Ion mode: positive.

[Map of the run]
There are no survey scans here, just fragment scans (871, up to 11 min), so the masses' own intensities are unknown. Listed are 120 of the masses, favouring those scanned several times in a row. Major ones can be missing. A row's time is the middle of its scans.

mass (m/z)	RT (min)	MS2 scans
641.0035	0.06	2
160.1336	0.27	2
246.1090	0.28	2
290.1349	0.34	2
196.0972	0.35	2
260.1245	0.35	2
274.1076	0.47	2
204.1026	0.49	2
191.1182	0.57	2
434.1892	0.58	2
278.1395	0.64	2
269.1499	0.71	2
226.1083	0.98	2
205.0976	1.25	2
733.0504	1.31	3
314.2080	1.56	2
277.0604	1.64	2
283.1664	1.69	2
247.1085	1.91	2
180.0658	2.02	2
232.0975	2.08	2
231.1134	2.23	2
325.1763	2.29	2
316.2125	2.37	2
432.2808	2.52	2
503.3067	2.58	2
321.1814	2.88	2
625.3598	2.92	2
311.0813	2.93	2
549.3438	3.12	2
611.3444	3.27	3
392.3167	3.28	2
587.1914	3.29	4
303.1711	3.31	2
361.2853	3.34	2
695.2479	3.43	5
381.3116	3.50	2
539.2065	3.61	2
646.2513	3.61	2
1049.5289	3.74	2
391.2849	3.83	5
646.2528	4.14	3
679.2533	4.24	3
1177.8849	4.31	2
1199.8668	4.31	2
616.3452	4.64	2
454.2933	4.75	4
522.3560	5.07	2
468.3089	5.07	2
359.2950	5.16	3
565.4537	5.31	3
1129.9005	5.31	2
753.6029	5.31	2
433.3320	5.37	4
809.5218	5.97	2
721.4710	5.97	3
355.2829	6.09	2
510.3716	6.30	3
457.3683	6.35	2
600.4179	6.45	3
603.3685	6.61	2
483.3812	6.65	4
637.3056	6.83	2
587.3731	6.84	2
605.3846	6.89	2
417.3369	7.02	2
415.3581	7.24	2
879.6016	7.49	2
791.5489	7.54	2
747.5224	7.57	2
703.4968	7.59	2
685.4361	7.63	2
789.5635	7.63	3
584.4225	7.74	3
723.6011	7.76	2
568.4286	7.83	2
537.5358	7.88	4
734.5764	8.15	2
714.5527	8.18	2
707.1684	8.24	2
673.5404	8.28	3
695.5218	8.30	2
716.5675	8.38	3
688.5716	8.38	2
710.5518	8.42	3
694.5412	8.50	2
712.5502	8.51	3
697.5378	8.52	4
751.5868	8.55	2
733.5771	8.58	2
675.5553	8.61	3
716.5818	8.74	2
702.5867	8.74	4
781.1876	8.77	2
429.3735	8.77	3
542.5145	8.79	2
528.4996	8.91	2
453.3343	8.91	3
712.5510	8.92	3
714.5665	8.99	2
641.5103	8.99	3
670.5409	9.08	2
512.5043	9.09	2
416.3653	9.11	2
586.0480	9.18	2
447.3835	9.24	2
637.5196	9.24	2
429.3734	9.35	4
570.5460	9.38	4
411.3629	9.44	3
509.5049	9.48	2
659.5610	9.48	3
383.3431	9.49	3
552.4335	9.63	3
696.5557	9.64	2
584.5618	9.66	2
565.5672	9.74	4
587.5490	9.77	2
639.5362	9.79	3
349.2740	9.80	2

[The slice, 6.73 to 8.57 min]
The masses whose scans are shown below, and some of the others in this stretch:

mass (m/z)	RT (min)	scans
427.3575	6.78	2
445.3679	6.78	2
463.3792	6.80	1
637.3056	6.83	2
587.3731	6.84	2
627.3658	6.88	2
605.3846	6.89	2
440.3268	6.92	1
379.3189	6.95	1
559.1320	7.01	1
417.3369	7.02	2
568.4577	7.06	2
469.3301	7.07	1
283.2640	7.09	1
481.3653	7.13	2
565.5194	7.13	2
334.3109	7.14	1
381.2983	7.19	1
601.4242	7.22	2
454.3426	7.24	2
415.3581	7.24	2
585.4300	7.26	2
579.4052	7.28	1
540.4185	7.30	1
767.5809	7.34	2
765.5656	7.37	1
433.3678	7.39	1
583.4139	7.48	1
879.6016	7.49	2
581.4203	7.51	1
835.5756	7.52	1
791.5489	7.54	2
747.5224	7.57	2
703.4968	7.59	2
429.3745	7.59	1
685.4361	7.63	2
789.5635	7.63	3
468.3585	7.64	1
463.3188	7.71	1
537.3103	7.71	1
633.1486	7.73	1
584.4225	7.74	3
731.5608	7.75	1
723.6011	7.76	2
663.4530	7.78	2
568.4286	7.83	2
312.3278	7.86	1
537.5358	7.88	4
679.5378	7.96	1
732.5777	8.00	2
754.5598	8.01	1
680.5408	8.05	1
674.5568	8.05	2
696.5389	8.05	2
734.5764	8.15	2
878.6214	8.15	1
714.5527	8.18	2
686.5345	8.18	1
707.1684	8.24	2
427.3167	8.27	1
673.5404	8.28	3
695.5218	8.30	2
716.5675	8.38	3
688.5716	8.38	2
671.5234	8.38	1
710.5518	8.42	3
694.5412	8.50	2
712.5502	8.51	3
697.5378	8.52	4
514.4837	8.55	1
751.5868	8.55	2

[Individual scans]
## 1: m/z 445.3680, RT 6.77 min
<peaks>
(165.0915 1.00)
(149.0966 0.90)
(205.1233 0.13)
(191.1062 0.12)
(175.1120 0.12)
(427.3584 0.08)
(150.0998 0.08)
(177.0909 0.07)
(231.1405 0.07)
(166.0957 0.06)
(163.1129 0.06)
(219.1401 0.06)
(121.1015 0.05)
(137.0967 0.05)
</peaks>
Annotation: Best ion formula, uncertain: C29H49O3+. Likely class: Prenol lipids.
Peak assignments: 427.3584 C29H47O2+ | 205.1233 C13H17O2+ | 177.0909 C11H13O2+ | 175.1120 C12H15O+ | 165.0915 C10H13O2+ | 163.1129 C11H15O+ | 149.0966 C10H13O+ | 137.0967 C9H13O+ | 121.1015 C9H13+

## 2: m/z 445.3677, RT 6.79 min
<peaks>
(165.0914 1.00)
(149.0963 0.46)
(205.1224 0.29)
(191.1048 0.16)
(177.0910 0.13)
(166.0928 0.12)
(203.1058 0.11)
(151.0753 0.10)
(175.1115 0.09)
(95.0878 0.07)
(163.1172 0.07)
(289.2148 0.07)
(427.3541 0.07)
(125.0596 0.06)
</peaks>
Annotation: Likely formula C29H48O3 ([M+H]+, ion C29H49O3+). This scan alone may not settle the call.
Peak assignments: 205.1224 C13H17O2+ | 177.0910 C11H13O2+ | 175.1115 C12H15O+ | 165.0914 C10H13O2+ | 151.0753 C9H11O2+ | 149.0963 C10H13O+ | 125.0596 C7H9O2+

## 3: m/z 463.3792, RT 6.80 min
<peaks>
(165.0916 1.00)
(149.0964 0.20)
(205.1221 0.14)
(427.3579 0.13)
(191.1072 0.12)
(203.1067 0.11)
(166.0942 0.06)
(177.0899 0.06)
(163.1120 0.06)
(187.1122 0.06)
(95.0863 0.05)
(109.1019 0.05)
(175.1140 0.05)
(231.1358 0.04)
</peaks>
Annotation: Likely formula C29H50O4 ([M+H]+, ion C29H51O4+). Likely class: Prenol lipids.
Peak assignments: 427.3579 C29H47O2+ | 205.1221 C13H17O2+ | 203.1067 C13H15O2+ | 191.1072 C12H15O2+ | 187.1122 C13H15O+ | 165.0916 C10H13O2+ | 163.1120 C11H15O+ | 149.0964 C10H13O+ | 109.1019 C8H13+ | 95.0863 C7H11+
Possible structures for C29H50O4 [M+H]+ (probability): 22% Cc1c(C)c2c(c(C)c1O)CCC(C)(CCCC(C)CCCC(C)(O)CCCC(C)(C)O)O2 | 5% Cc1c(C)c2c(c(C)c1O)CCC(C)(CCCC(C)CC(O)CC(C)CCCC(C)(C)O)O2 | 4% CC1=C(C)C(=O)C(CCC(C)(O)CCCC(C)CCCC(C)CCCC(C)CO)=C(C)C1=O | 69% other

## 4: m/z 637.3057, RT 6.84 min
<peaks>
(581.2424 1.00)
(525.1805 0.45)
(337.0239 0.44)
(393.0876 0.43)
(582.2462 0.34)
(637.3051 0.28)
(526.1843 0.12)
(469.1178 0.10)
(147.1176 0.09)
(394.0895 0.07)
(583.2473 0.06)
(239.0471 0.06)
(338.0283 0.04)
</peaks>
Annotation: Best ion formula, uncertain: C33H51O8P2+.
Peak assignments: 637.3051 C33H51O8P2+ precursor | 581.2424 C29H43O8P2+ | 525.1805 C25H35O8P2+ | 469.1178 C21H27O8P2+ | 393.0876 C15H23O8P2+ | 337.0239 C11H15O8P2+ | 239.0471 C11H12O4P+ | 147.1176 C11H15+
Possible structures for C33H50O8P2 [M+H]+ (probability): 47% CC(C)(C)c1ccc(OP2(=O)OCC3(CO2)COP(=O)(Oc2ccc(C(C)(C)C)cc2C(C)(C)C)OC3)c(C(C)(C)C)c1 | 53% other

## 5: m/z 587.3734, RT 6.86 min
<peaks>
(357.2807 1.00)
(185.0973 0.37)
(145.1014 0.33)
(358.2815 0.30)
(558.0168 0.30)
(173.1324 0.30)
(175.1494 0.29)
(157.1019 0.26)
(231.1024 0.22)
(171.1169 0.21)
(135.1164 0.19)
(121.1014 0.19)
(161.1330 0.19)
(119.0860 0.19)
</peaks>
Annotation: Best ion formula, uncertain: C38H51O5+. Another ion of the same compound would help confirm this.
Peak assignments: 357.2807 C24H37O2+ | 231.1024 C14H15O3+ | 185.0973 C13H13O+ | 175.1494 C13H19+ | 173.1324 C13H17+ | 171.1169 C13H15+ | 161.1330 C12H17+ | 157.1019 C12H13+ | 145.1014 C11H13+ | 135.1164 C10H15+ | 121.1014 C9H13+ | 119.0860 C9H11+

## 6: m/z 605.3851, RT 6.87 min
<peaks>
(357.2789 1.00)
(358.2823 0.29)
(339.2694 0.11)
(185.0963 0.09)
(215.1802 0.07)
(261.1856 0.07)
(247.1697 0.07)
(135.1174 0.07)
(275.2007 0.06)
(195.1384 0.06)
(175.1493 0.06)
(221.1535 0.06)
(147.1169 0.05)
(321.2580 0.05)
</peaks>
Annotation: Likely formula C38H52O6 ([M+H]+, ion C38H53O6+).
Peak assignments: 357.2789 C24H37O2+ | 339.2694 C24H35O+ | 321.2580 C24H33+ | 275.2007 C18H27O2+ | 261.1856 C17H25O2+ | 247.1697 C16H23O2+ | 221.1535 C14H21O2+ | 215.1802 C16H23+ | 195.1384 C12H19O2+ | 185.0963 C13H13O+ | 175.1493 C13H19+ | 147.1169 C11H15+ | 135.1174 C10H15+
Possible structures for C38H52O6 [M+H]+ (probability): 17% COc1ccc2cc(C(C)C(=O)OC3CCC4(C)C(CCC5C4CC(O)C4(C)C(C(C)CCC(=O)O)CCC54)C3)ccc2c1 (in silico) | 83% other

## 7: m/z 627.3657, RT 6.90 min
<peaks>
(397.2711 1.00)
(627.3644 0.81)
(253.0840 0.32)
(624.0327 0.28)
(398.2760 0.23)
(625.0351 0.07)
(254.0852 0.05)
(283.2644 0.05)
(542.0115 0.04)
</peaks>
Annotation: Elutes with scan 6, and together they fit one molecule, C38H52O6, as [M+H]+ there and [M+Na]+ here. The ion is then C38H52NaO6+.
Peak assignments: 627.3644 C38H52NaO6+ precursor | 397.2711 C24H38NaO3+ | 283.2644 C18H35O2+ | 253.0840 C14H14NaO3+

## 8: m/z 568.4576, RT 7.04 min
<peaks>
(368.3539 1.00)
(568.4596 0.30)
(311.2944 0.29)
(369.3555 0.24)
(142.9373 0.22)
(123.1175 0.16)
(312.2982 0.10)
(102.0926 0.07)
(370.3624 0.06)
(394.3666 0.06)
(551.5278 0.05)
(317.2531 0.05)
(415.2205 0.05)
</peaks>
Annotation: Best ion formula, uncertain: C33H62NO6+. This scan alone may not settle the call.
Peak assignments: 568.4596 C33H62NO6+ precursor | 368.3539 C23H46NO2+ | 311.2944 C20H39O2+ | 123.1175 C9H15+ | 102.0926 C5H12NO+

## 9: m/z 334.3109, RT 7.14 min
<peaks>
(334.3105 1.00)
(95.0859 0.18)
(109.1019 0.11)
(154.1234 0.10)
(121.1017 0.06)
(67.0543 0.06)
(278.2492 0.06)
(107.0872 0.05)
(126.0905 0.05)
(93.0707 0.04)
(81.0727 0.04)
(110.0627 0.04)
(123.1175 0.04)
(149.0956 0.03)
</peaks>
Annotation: Ion formula C22H40NO+; adduct and structure open.
Peak assignments: 334.3105 C22H40NO+ precursor | 278.2492 C18H32NO+ | 154.1234 C9H16NO+ | 123.1175 C9H15+ | 121.1017 C9H13+ | 109.1019 C8H13+ | 95.0859 C7H11+ | 93.0707 C7H9+ | 67.0543 C5H7+

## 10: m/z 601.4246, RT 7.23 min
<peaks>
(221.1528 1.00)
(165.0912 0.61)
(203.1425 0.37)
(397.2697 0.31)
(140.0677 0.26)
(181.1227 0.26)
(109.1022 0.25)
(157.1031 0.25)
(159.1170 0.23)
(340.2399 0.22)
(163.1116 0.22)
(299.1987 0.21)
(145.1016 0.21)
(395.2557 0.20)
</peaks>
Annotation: Best ion formula, uncertain: C40H57O4+. This scan alone may not settle the call.

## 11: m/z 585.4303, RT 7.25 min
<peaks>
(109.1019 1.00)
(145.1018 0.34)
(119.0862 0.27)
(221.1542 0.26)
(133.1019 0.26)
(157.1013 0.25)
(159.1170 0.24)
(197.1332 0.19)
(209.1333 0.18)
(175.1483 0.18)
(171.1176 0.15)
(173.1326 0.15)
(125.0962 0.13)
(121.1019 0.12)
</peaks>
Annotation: Likely formula C40H56O3 ([M+H]+, ion C40H57O3+). Likely class: Prenol lipids.
Peak assignments: 221.1542 C14H21O2+ | 209.1333 C16H17+ | 197.1332 C15H17+ | 175.1483 C13H19+ | 173.1326 C13H17+ | 171.1176 C13H15+ | 159.1170 C12H15+ | 157.1013 C12H13+ | 145.1018 C11H13+ | 133.1019 C10H13+ | 125.0962 C8H13O+ | 121.1019 C9H13+ | 119.0862 C9H11+ | 109.1019 C8H13+
Possible structures for C40H56O3 [M+H]+ (probability): 24% Antheraxanthin, CC(C=CC=C(C)C=CC1=C(C)CC(O)CC1(C)C)=CC=CC=C(C)C=CC=C(C)C=CC12OC1(C)CC(O)CC2(C)C | 21% capsanthin, CC(C=CC=C(C)C=CC(=O)C1(C)CC(O)CC1(C)C)=CC=CC=C(C)C=CC=C(C)C=CC1=C(C)CC(O)CC1(C)C | 4% CC(=O)CCCC(C)(C)C(=O)C=CC(C)=CC=CC(C)=CC=CC=C(C)C=CC=C(C)C=CC12OC1(C)CCCC2(C)C | 51% other

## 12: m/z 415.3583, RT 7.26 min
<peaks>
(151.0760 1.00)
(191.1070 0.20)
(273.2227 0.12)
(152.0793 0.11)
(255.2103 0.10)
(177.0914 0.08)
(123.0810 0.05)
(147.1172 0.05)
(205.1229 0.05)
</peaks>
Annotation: Best ion formula, uncertain: C28H47O2+. Likely class: Prenol lipids.
Peak assignments: 273.2227 C19H29O+ | 205.1229 C13H17O2+ | 191.1070 C12H15O2+ | 177.0914 C11H13O2+ | 151.0760 C9H11O2+ | 147.1172 C11H15+ | 123.0810 C8H11O+
Possible structures for C28H46O2 [M+H]+ (probability): 28% CC(C)=CCCC(C)CCCC(C)CCCC1(C)CCc2cc(O)c(C)c(C)c2O1 | 13% CC(C)=CCCC(C)CCCC(C)CCCC1(C)CCc2c(C)c(O)cc(C)c2O1 | 59% other

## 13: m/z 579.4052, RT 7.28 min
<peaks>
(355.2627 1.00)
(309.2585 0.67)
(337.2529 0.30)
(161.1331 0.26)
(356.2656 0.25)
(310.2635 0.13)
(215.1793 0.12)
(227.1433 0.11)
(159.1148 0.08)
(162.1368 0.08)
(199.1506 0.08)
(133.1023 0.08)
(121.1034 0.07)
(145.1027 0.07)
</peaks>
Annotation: Best ion formula, uncertain: C37H55O5+.
Peak assignments: 337.2529 C24H33O+ | 309.2585 C23H33+ | 227.1433 C16H19O+ | 215.1793 C16H23+ | 161.1331 C12H17+ | 145.1027 C11H13+ | 133.1023 C10H13+

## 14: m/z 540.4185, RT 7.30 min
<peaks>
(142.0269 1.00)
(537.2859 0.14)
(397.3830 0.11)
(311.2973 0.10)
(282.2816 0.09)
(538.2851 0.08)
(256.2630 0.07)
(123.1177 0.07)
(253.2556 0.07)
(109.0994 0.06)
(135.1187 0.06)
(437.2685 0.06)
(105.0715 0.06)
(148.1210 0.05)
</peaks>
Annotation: Ion formula C31H59NO4P+; adduct and structure open.
Peak assignments: 397.3830 C29H49+ | 142.0269 C2H9NO4P+ | 123.1177 C9H15+
Possible structures (probability): 14% CCC(CCC(C)C1CCC2C3CCC4CC(OP(=O)(O)OCCN)CCC4(C)C3CCC12C)C(C)C as [M+H]+ | 5% CCOP(=O)(OCC)OC1CCC2(C)C(=CCC3C2CCC2(C)C(C(C)CCCC(C)C)CCC32)C1 as [M+NH4]+ | 81% other

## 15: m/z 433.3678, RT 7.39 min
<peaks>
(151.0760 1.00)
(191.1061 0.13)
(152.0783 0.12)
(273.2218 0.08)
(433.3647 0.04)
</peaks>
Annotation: Likely formula C28H48O3 ([M+H]+, ion C28H49O3+). Likely class: Prenol lipids.
Peak assignments: 433.3647 C28H49O3+ precursor | 273.2218 C19H29O+ | 151.0760 C9H11O2+

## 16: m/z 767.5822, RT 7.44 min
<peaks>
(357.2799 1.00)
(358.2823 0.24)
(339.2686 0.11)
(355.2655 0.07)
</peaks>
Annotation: Likely formula C48H78O7 ([M+H]+, ion C48H79O7+). Likely class: Steroids and steroid derivatives.
Peak assignments: 357.2799 C24H37O2+ | 355.2655 C24H35O2+ | 339.2686 C24H35O+
Possible structures for C48H78O7 [M+H]+ (probability): 12% CC(CCC(=O)OC1CCC2(C)C(C1)CC(O)C1C2CCC2(C)C(C(C)CCC(=O)O)CCC12)C1CCC2C3C(O)CC4CC(O)CCC4(C)C3CCC12C | 8% CC(CCC(=O)OC1CCC2(C)C(CCC3C2CC(O)C2(C)C(C(C)CCC(=O)O)CCC32)C1)C1CCC2C3CCC4CC(O)CCC4(C)C3CC(O)C12C | 3% CC(CCC(=O)O)C1CCC2C3C(O)CC4CC(OC(=O)CCC(C)C5CCC6C7CCC8CC(O)CCC8(C)C7CC(O)C56C)CCC4(C)C3CCC12C | 3% CC(CCC(=O)OC1CCC2(C)C(C1)CC(O)C1C2CCC2(C)C(C(C)CCC(=O)O)CCC12)C1CCC2C3CC(O)C4CC(O)CCC4(C)C3CCC12C | 3% CC(CCC(=O)OC1CC2CC(O)CCC2(C)C2CCC3(C)C(C(C)CCC(=O)O)CCC3C12)C1CCC2C3C(O)CC4CC(O)CCC4(C)C3CCC12C | 71% other

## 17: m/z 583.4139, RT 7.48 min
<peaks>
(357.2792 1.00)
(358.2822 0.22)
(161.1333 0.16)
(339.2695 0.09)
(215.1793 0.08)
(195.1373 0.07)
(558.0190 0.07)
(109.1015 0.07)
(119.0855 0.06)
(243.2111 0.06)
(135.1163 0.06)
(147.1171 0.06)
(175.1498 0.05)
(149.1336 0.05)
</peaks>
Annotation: By mass alone: 161.1333 C12H17+, 149.1336 C11H17+, 147.1171 C11H15+, 119.0855 C9H11+, 109.1015 C8H13+.

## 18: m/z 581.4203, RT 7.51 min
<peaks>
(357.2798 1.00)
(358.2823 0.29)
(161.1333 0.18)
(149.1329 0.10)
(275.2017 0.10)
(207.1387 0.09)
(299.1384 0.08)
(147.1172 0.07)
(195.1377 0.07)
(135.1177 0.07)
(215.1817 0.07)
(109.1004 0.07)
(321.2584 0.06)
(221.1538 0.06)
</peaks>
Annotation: By mass alone: 161.1333 C12H17+, 149.1329 C11H17+, 147.1172 C11H15+, 135.1177 C10H15+.

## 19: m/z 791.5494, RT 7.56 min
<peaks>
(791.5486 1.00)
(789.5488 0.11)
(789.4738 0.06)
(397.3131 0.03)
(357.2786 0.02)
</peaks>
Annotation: Ion formula C40H80NaO13+; adduct and structure open. Another ion of the same compound would help confirm this.

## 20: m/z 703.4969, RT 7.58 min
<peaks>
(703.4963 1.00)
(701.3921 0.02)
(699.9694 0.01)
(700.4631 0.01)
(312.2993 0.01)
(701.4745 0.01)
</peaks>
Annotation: Best ion formula, uncertain: C36H72NaO11+. Another ion of the same compound would help confirm this.

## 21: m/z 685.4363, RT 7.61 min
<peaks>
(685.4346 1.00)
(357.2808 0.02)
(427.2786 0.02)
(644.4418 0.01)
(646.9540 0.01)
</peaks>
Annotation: Ion formula C42H63NaO4P+; adduct and structure open. Another ion of the same compound would help confirm this.

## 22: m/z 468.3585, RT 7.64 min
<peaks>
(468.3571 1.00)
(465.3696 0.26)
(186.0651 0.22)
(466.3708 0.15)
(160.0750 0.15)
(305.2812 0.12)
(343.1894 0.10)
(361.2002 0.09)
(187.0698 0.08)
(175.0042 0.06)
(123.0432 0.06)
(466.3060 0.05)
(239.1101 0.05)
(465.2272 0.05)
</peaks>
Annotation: No annotation.

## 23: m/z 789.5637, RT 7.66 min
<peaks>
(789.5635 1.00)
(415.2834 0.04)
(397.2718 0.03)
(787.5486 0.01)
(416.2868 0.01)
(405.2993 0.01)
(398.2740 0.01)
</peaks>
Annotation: [M+Na]+ of C48H78O7; probably CC(CCC(=O)O)C1CCC2C3C(O)CC4CC(OC(=O)CCC(C)C5CCC6C7CCC8CC(O)CCC8(C)C7CC(O)C56C)CCC4(C)C3CCC12C or a near isomer. Likely class: Steroids and steroid derivatives. This scan alone may not settle the call.
Peak assignments: 789.5635 C48H78NaO7+ precursor | 415.2834 C24H40NaO4+ | 405.2993 C23H42NaO4+ | 397.2718 C24H38NaO3+
Possible structures for C48H78O7 [M+Na]+ (probability): 13% CC(CCC(=O)O)C1CCC2C3C(O)CC4CC(OC(=O)CCC(C)C5CCC6C7CCC8CC(O)CCC8(C)C7CC(O)C56C)CCC4(C)C3CCC12C | 7% CC(CCC(=O)OC1CCC2(C)C(CCC3C2CC(O)C2(C)C(C(C)CCC(=O)O)CCC32)C1)C1CCC2C3CCC4CC(O)CCC4(C)C3CC(O)C12C | 5% CC(CCC(=O)OC1CCC2(C)C(C1)CC(O)C1C2CCC2(C)C(C(C)CCC(=O)O)CCC12)C1CCC2C3C(O)CC4CC(O)CCC4(C)C3CCC12C | 3% CC(CCC(=O)OC1CC2CC(O)CCC2(C)C2CCC3(C)C(C(C)CCC(=O)O)CCC3C12)C1CCC2C3C(O)CC4CC(O)CCC4(C)C3CCC12C | 72% other

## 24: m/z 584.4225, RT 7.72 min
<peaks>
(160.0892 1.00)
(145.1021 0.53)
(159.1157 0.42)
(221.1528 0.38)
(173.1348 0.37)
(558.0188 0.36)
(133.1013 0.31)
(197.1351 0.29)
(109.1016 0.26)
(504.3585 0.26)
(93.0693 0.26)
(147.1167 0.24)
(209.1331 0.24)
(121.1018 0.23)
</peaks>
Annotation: By mass alone: 147.1167 C11H15+, 145.1021 C11H13+, 133.1013 C10H13+, 121.1018 C9H13+, 109.1016 C8H13+.

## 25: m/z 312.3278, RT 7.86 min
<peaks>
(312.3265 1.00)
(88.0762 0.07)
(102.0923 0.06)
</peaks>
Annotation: Likely formula C20H41NO ([M+H]+, ion C20H42NO+).
Peak assignments: 312.3265 C20H42NO+ precursor | 102.0923 C5H12NO+ | 88.0762 C4H10NO+
Possible structures for C20H41NO [M+H]+ (probability): 10% 4-hexadecylmorpholine, CCCCCCCCCCCCCCCCN1CCOCC1 | 9% Icosanamide, CCCCCCCCCCCCCCCCCCCC(N)=O | 81% other

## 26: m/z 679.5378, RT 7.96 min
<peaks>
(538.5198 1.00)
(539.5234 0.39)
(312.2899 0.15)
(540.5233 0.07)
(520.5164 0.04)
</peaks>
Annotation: Likely formula C36H75N2O7P ([M+H]+, ion C36H76N2O7P+). Likely class: Organic phosphoric acids and derivatives.
Peak assignments: 538.5198 C34H68NO3+ | 312.2899 C19H38NO2+

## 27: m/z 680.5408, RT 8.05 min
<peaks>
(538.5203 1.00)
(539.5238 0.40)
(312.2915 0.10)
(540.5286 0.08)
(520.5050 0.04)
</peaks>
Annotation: Probably PE-Cer 34:0;O3, C36H75N2O7P, as [M+H]+. What was isolated is the M+1 isotope of that ion.

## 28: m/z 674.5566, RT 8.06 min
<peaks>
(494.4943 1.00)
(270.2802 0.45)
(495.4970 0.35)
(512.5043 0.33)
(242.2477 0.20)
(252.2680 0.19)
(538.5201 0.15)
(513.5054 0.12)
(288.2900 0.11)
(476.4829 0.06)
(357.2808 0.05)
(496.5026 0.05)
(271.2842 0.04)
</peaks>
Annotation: Likely formula C38H75NO8 ([M+H]+, ion C38H76NO8+). Likely class: Sphingolipids.
Peak assignments: 538.5201 C34H68NO3+ | 512.5043 C32H66NO3+ | 494.4943 C32H64NO2+ | 476.4829 C32H62NO+ | 357.2808 C24H37O2+ | 288.2900 C17H38NO2+ | 270.2802 C17H36NO+

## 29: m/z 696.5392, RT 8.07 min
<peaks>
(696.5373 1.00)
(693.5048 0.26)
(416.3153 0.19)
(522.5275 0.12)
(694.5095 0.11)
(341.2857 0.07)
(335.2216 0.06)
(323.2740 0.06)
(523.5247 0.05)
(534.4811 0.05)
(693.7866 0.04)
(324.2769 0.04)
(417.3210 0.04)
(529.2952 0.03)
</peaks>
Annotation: Elutes with scan 28, and together they fit one molecule, C38H75NO8, as [M+H]+ there and [M+Na]+ here. The ion is then C38H75NNaO8+.
Peak assignments: 696.5373 C38H75NNaO8+ precursor | 522.5275 C34H68NO2+ | 341.2857 C24H37O+ | 323.2740 C24H35+

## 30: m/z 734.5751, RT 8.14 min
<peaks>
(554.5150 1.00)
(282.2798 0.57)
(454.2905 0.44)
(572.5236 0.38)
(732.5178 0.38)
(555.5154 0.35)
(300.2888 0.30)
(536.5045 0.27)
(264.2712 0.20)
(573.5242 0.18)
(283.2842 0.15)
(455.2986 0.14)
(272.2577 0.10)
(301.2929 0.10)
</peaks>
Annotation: Likely formula C40H79NO10 ([M+H]+, ion C40H80NO10+). This scan alone may not settle the call.
Peak assignments: 554.5150 C34H68NO4+ | 536.5045 C34H66NO3+ | 282.2798 C18H36NO+

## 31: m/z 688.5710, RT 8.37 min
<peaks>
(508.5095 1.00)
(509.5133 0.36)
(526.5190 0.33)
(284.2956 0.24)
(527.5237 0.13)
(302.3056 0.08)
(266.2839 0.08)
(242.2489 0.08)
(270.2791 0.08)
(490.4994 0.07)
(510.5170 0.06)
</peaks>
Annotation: Likely formula C39H77NO8 ([M+H]+, ion C39H78NO8+). Likely class: Sphingolipids.
Peak assignments: 508.5095 C33H66NO2+ | 490.4994 C33H64NO+ | 302.3056 C18H40NO2+ | 284.2956 C18H38NO+ | 270.2791 C17H36NO+ | 242.2489 C15H32NO+

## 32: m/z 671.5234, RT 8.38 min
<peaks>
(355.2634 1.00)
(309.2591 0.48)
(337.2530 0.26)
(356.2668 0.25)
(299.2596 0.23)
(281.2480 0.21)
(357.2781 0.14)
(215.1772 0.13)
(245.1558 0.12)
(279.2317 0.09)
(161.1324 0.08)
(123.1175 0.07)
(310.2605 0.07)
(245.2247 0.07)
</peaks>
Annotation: Likely formula C42H70O6 ([M+H]+, ion C42H71O6+). Likely class: Steroids and steroid derivatives.
Peak assignments: 355.2634 C24H35O2+ | 337.2530 C24H33O+ | 309.2591 C23H33+ | 299.2596 C18H35O3+ | 281.2480 C18H33O2+ | 161.1324 C12H17+ | 123.1175 C9H15+

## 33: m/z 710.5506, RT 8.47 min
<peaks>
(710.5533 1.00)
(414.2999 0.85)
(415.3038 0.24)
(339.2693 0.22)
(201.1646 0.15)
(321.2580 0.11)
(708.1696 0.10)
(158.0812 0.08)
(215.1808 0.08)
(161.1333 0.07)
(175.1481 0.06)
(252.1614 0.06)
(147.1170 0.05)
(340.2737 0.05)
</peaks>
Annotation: Appears at about the same time as scan 31, and the two masses fit one molecule, C39H77NO8, as [M+H]+ there and [M+Na]+ here. Without that clue: By mass alone: 161.1333 C12H17+, 147.1170 C11H15+.

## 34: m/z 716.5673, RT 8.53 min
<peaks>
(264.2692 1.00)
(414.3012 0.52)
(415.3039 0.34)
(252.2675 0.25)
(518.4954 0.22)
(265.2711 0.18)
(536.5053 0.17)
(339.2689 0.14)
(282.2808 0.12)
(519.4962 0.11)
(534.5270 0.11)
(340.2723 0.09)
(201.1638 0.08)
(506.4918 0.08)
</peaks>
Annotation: Likely formula C40H77NO9 ([M+H]+, ion C40H78NO9+). Likely class: Sphingolipids.
Peak assignments: 536.5053 C34H66NO3+ | 534.5270 C35H68NO2+ | 519.4962 C38H63+ | 518.4954 C34H64NO2+ | 339.2689 C24H35O+ | 282.2808 C18H36NO+ | 264.2692 C18H34N+ | 201.1638 C15H21+

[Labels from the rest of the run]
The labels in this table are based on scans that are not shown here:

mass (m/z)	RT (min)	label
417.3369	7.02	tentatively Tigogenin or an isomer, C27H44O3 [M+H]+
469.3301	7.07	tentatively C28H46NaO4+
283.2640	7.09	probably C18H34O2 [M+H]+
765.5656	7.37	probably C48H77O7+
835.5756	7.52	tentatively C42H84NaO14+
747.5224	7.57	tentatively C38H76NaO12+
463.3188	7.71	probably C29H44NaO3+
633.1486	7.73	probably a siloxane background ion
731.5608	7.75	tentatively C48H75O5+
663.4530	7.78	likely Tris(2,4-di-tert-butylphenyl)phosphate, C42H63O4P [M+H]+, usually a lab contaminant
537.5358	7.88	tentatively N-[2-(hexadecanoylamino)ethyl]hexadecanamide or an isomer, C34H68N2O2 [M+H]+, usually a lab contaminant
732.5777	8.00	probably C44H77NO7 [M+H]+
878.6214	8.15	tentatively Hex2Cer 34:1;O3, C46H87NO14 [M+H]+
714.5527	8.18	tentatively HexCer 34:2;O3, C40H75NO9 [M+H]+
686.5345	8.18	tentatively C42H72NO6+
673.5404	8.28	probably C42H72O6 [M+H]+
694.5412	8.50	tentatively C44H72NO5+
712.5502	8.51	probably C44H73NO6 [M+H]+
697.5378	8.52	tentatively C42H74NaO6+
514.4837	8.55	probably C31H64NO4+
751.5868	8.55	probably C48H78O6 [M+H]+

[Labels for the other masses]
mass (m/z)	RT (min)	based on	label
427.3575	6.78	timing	probably [M+H-2H2O]+ of the molecule that gives 463.3792 (C29H50O4)
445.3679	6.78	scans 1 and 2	probably C29H48O3 [M+H]+
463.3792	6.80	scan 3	probably C29H50O4 [M+H]+
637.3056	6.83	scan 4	tentatively C33H51O8P2+
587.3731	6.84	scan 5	tentatively C38H51O5+
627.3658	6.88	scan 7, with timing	probably [M+Na]+ of the molecule that gives 605.3846 (C38H52O6)
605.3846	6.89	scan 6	probably C38H52O6 [M+H]+
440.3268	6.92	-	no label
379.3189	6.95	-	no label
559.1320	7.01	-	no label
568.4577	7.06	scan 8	tentatively C33H62NO6+
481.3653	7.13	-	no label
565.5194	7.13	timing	probably [2M+H]+ of the molecule that gives 283.2640 (C18H34O2)
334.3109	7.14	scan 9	C22H40NO+
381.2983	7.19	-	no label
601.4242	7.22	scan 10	tentatively C40H57O4+
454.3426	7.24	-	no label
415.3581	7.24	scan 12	tentatively C28H47O2+
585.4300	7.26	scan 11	probably C40H56O3 [M+H]+
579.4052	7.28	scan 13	tentatively C37H55O5+
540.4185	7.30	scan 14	C31H59NO4P+
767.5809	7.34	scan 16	probably C48H78O7 [M+H]+
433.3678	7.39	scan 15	probably C28H48O3 [M+H]+
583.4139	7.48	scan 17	no label
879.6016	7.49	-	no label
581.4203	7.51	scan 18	no label
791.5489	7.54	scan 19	probably C40H80NaO13+
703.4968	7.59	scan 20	tentatively C36H72NaO11+
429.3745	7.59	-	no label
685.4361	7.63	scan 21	probably C42H63NaO4P+
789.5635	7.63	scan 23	likely CC(CCC(=O)O)C1CCC2C3C(O)CC4CC(OC(=O)CCC(C)C5CCC6C7CCC8CC(O)CCC8(C)C7CC(O)C56C)CCC4(C)C3CCC12C or an isomer, C48H78O7 [M+Na]+
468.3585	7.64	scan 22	no label
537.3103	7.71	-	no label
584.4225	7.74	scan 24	no label
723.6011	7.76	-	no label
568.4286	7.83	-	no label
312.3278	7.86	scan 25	probably C20H41NO [M+H]+
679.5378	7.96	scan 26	probably C36H75N2O7P [M+H]+
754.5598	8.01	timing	probably [M+Na]+ of the molecule that gives 732.5777 (C44H77NO7)
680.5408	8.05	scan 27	perhaps an isotope peak of C36H76N2O7P+
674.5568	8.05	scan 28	probably C38H75NO8 [M+H]+
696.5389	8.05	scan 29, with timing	probably [M+Na]+ of the molecule that gives 674.5568 (C38H75NO8)
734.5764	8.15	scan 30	probably C40H79NO10 [M+H]+
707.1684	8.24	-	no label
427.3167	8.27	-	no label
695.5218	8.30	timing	probably [M+Na]+ of the molecule that gives 673.5404 (C42H72O6)
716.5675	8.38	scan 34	probably C40H77NO9 [M+H]+
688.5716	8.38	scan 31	probably C39H77NO8 [M+H]+
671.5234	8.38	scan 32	probably C42H70O6 [M+H]+
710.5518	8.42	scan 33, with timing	probably [M+Na]+ of the molecule that gives 688.5716 (C39H77NO8)

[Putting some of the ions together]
- At 6.80 min, 2 masses probably come from one molecule, C29H50O4: 463.3792 [M+H]+ and 427.3575 [M+H-2H2O]+.
- At 6.89 min, 2 masses probably come from one molecule, C38H52O6: 605.3846 [M+H]+ and 627.3658 [M+Na]+.
- At 7.09 min, 2 masses probably come from one molecule, C18H34O2: 283.2640 [M+H]+ and 565.5194 [2M+H]+.
- At 8.00 min, 2 masses probably come from one molecule, C44H77NO7: 732.5777 [M+H]+ and 754.5598 [M+Na]+.
- At 8.05 min, 2 masses probably come from one molecule, C38H75NO8: 674.5568 [M+H]+ and 696.5389 [M+Na]+.
- At 8.28 min, 2 masses probably come from one molecule, C42H72O6: 673.5404 [M+H]+ and 695.5218 [M+Na]+.
- At 8.38 min, 2 masses probably come from one molecule, C39H77NO8: 688.5716 [M+H]+ and 710.5518 [M+Na]+.